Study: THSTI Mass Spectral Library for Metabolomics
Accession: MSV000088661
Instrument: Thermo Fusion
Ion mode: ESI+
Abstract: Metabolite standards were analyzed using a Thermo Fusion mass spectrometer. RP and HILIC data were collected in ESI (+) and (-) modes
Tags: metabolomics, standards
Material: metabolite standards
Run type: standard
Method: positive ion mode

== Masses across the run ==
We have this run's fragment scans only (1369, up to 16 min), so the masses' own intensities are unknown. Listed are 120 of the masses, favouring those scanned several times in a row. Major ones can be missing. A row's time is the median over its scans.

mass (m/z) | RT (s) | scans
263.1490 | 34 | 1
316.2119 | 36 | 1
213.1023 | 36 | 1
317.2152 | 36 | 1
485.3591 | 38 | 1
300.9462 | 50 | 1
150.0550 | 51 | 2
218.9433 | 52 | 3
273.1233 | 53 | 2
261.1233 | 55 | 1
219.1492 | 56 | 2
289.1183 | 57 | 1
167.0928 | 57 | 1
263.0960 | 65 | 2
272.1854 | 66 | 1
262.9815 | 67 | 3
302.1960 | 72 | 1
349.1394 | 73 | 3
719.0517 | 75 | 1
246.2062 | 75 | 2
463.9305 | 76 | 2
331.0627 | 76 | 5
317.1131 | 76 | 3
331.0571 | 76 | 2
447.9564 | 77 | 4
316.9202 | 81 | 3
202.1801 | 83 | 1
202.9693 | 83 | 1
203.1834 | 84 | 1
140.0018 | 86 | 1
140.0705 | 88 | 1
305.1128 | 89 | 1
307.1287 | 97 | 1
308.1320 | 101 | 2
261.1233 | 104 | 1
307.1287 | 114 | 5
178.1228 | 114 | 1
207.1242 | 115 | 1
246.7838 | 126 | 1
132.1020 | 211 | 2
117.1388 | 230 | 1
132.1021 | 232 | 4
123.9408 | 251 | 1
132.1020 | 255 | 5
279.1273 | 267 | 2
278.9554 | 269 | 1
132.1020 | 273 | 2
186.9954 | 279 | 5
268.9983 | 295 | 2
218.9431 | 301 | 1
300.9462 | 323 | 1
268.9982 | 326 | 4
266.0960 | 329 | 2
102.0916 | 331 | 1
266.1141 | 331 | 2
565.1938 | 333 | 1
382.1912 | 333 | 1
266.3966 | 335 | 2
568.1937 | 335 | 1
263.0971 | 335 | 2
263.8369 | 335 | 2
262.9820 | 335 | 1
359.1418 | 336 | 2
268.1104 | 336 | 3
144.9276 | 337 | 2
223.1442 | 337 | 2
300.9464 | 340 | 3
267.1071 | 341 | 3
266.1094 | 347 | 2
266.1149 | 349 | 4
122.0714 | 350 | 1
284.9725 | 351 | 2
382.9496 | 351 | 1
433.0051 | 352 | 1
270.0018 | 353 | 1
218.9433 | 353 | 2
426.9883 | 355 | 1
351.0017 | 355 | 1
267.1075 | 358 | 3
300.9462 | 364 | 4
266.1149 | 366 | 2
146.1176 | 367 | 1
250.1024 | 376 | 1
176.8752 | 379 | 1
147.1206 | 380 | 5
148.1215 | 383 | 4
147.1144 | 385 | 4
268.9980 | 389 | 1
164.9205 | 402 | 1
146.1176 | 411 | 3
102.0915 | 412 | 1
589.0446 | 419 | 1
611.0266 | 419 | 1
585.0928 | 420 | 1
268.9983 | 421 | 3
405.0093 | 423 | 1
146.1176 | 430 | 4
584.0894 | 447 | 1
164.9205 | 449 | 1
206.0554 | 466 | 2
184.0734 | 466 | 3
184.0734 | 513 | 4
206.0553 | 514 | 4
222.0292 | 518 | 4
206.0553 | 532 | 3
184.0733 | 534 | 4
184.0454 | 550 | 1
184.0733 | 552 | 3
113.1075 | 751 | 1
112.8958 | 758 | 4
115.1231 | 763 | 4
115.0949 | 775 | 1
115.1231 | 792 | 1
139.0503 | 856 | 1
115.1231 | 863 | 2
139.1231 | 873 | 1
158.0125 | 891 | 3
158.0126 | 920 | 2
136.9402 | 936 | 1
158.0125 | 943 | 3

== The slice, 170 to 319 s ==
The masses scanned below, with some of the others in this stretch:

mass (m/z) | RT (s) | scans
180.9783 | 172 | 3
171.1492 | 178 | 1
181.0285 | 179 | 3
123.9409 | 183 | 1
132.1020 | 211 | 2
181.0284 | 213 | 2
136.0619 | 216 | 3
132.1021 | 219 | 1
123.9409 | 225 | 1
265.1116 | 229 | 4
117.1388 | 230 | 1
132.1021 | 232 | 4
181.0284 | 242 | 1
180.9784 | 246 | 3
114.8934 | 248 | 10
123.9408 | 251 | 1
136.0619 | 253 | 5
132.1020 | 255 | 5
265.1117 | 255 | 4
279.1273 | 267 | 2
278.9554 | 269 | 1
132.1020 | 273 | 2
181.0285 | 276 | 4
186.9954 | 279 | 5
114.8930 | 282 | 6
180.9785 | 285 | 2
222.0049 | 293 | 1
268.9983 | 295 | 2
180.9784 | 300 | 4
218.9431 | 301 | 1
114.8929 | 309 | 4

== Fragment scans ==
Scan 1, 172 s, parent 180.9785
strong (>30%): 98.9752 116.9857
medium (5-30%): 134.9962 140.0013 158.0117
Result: Likely inorganic or metal-containing ion. Confidence 0.80.

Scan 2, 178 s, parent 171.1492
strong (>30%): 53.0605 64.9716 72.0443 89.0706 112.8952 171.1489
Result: Likely formula C9H18N2O ([M+H]+, ion C9H19N2O+). Confidence 0.93. Likely class: Organic carbonic acids and derivatives.
Fragment ions:
171.1489 = precursor
89.0706 = C3H9N2O+ (loss of C6H10)
72.0443 = C3H6NO+ (loss of C6H13N)
Ranked candidates for C9H18N2O [M+H]+:
3-Cyclohexyl-1,1-dimethylurea, CN(C)C(=O)NC1CCCCC1 0.31
2-amino-N-cyclohexylpropanamide, CC(N)C(=O)NC1CCCCC1 0.04
other 0.65

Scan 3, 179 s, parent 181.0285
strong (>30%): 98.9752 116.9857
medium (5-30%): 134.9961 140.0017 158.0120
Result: Reads as calcium adduct ion (CaC6H9N2O2+). Confidence 0.89.

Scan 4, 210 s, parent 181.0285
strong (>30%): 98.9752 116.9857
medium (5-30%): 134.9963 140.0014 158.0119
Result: Reads as calcium adduct ion (CaC6H9N2O2+). Confidence 0.89.

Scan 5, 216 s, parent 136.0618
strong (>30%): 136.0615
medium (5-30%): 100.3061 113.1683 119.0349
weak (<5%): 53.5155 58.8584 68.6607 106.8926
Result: Composition C5H6N5+; not identified further. This scan alone may not settle the call.

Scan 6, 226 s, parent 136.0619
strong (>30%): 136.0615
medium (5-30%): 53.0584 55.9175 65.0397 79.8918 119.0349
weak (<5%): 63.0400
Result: Composition C5H6N5+; not identified further.

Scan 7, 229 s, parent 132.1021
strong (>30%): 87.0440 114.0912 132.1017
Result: [M+H]+ of C6H13NO2; a weak lead is 4-(dimethylamino)butanoic acid, CN(C)CCCC(=O)O or something close to it. Confidence 0.50.
Fragment ions:
132.1017 = precursor
114.0912 = C6H12NO+ (loss of H2O)
87.0440 = C4H7O2+ (loss of C2H7N)

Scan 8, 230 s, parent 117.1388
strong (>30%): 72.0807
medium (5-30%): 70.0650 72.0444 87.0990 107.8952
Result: Likely Tetramethylethylenediamine, CN(C)CCN(C)C (C6H16N2, [M+H]+). Confidence 0.79. Likely class: Organonitrogen compounds.
Fragment ions:
72.0807 = C4H10N+ (loss of C2H7N)
Ranked candidates for C6H16N2 [M+H]+:
Tetramethylethylenediamine, CN(C)CCN(C)C 0.79
N,N'-Diethylethylenediamine, CCNCCNCC 0.04
other 0.17

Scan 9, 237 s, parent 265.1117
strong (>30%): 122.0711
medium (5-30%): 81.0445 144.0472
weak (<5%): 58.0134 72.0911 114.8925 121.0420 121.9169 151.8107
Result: Composition C12H17N4OS+; not identified further. Confidence 1.00. Likely class: Diazines.
Fragment ions:
144.0472 = C6H10NOS+
122.0711 = C6H8N3+
81.0445 = C4H5N2+

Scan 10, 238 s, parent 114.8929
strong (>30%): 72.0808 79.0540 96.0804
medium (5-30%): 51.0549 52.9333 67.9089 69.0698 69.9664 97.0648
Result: No annotation.

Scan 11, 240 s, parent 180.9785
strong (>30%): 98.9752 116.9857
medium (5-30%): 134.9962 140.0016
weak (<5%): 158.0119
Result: Likely inorganic or metal-containing ion. Confidence 0.80.

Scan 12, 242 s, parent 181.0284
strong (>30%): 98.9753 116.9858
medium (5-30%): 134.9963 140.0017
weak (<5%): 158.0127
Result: Reads as calcium adduct ion (CaC6H9N2O2+). Confidence 0.89.

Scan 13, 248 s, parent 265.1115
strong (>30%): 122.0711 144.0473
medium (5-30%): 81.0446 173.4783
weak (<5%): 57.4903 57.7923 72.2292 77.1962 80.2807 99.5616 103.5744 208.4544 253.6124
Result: Composition C12H17N4OS+; not identified further. Confidence 1.00. Likely class: Diazines.
Fragment ions:
144.0473 = C6H10NOS+
122.0711 = C6H8N3+
81.0446 = C4H5N2+

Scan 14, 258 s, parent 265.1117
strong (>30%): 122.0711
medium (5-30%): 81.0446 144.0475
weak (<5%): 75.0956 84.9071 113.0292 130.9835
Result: Composition C12H17N4OS+; not identified further. Confidence 1.00. Likely class: Diazines.
Fragment ions:
144.0475 = C6H10NOS+
122.0711 = C6H8N3+
81.0446 = C4H5N2+

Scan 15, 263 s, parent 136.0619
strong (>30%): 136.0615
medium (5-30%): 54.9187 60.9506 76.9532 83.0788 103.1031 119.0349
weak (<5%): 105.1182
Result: Composition C5H6N5+; not identified further.

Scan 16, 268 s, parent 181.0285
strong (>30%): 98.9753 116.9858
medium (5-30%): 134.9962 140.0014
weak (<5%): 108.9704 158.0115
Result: Reads as calcium adduct ion (CaC6H9N2O2+). Confidence 0.89.

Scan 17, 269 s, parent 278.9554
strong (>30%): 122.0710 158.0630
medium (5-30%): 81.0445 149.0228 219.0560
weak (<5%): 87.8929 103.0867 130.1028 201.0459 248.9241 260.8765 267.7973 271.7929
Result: No annotation.

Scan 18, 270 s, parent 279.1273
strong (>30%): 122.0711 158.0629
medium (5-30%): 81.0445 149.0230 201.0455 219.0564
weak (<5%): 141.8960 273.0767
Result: [M]+ of C13H19N4OS; a weak lead is CCc1c(CCO)sc[n+]1Cc1cnc(C)nc1N or something close to it. Confidence 0.52. Likely class: Diazines.
Fragment ions:
158.0629 = C7H12NOS+
122.0711 = C6H8N3+
81.0445 = C4H5N2+
Ranked candidates for C13H19N4OS [M]+:
CCc1c(CCO)sc[n+]1Cc1cnc(C)nc1N 0.14
Cc1ncc(C[n+]2csc(CCCO)c2C)c(N)n1 (in silico) 0.10
Cc1ncc(C[n+]2c(C)sc(CCO)c2C)c(N)n1 0.08
COCCc1sc[n+](Cc2cnc(C)nc2N)c1C 0.07
other 0.61

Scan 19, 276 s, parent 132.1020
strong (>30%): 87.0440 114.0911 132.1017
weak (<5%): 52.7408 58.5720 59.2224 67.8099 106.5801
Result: [M+H]+ of C6H13NO2; a weak lead is 4-(dimethylamino)butanoic acid, CN(C)CCCC(=O)O or something close to it. Confidence 0.50.
Fragment ions:
132.1017 = precursor
114.0911 = C6H12NO+ (loss of H2O)
87.0440 = C4H7O2+ (loss of C2H7N)

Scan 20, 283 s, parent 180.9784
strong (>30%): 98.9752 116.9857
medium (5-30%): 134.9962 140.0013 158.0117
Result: Likely inorganic or metal-containing ion. Confidence 0.80.

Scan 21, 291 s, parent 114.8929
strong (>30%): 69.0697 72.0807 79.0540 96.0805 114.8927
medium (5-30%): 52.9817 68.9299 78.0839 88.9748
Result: No confident match or formula.

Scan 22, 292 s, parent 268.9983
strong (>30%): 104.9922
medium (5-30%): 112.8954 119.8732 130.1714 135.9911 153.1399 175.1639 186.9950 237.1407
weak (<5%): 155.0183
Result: Reads as salt cluster ion (C6H9O6Na4+). This scan alone may not settle the call. Confidence 0.95.

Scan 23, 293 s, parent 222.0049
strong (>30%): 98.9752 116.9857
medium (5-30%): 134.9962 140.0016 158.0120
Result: Reads as calcium adduct ion (CaC6H9NO4Na+). Confidence 0.94.

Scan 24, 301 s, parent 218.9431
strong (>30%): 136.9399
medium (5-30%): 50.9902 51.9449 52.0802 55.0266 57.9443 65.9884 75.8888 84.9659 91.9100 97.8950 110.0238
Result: Likely inorganic or metal-containing ion. Confidence 0.65.

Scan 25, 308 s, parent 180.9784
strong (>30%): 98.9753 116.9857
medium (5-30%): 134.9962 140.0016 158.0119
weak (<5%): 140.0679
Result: Likely inorganic or metal-containing ion. Confidence 0.80.

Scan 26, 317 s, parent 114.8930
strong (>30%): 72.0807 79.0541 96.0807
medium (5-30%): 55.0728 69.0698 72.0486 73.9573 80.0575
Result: Unassigned.

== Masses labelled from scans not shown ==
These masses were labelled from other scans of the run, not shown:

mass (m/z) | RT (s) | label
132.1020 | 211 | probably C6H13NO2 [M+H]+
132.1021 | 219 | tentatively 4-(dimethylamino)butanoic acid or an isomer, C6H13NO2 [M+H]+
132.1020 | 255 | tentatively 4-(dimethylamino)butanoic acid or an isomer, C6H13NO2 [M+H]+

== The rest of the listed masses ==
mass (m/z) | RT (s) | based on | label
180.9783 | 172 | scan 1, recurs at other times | probably an inorganic or metal-containing ion (perhaps background, or a peak's tail)
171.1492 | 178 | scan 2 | probably C9H18N2O [M+H]+
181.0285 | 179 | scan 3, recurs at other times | probably a calcium adduct ion (perhaps background, or a peak's tail)
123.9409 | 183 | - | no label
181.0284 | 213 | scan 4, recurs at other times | probably a calcium adduct ion (perhaps background, or a peak's tail)
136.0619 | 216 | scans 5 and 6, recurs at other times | probably C5H6N5+ (perhaps background, or a peak's tail)
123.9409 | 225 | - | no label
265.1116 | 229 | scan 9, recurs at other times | C12H17N4OS+ (perhaps background, or a peak's tail)
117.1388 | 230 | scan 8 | likely Tetramethylethylenediamine, C6H16N2 [M+H]+, usually a lab contaminant
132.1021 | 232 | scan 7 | tentatively 4-(dimethylamino)butanoic acid or an isomer, C6H13NO2 [M+H]+
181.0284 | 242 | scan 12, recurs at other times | probably a calcium adduct ion (perhaps background, or a peak's tail)
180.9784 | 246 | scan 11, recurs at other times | probably an inorganic or metal-containing ion (perhaps background, or a peak's tail)
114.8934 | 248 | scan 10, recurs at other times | no label (perhaps background, or a peak's tail)
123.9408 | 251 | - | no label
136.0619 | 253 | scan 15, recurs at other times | probably C5H6N5+ (perhaps background, or a peak's tail)
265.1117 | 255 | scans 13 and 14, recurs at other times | C12H17N4OS+ (perhaps background, or a peak's tail)
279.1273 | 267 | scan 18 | tentatively CCc1c(CCO)sc[n+]1Cc1cnc(C)nc1N or an isomer, C13H19N4OS [M]+
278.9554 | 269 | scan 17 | no label
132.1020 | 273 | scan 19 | tentatively 4-(dimethylamino)butanoic acid or an isomer, C6H13NO2 [M+H]+
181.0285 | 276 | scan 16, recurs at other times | probably a calcium adduct ion (perhaps background, or a peak's tail)
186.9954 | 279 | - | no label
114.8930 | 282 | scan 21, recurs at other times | no label (perhaps background, or a peak's tail)
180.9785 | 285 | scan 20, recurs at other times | probably an inorganic or metal-containing ion (perhaps background, or a peak's tail)
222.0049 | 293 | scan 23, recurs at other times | probably a calcium adduct ion (perhaps background, or a peak's tail)
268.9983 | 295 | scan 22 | probably a salt cluster ion
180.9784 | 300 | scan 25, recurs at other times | probably an inorganic or metal-containing ion (perhaps background, or a peak's tail)
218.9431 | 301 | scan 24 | probably an inorganic or metal-containing ion
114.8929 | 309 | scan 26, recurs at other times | no label (perhaps background, or a peak's tail)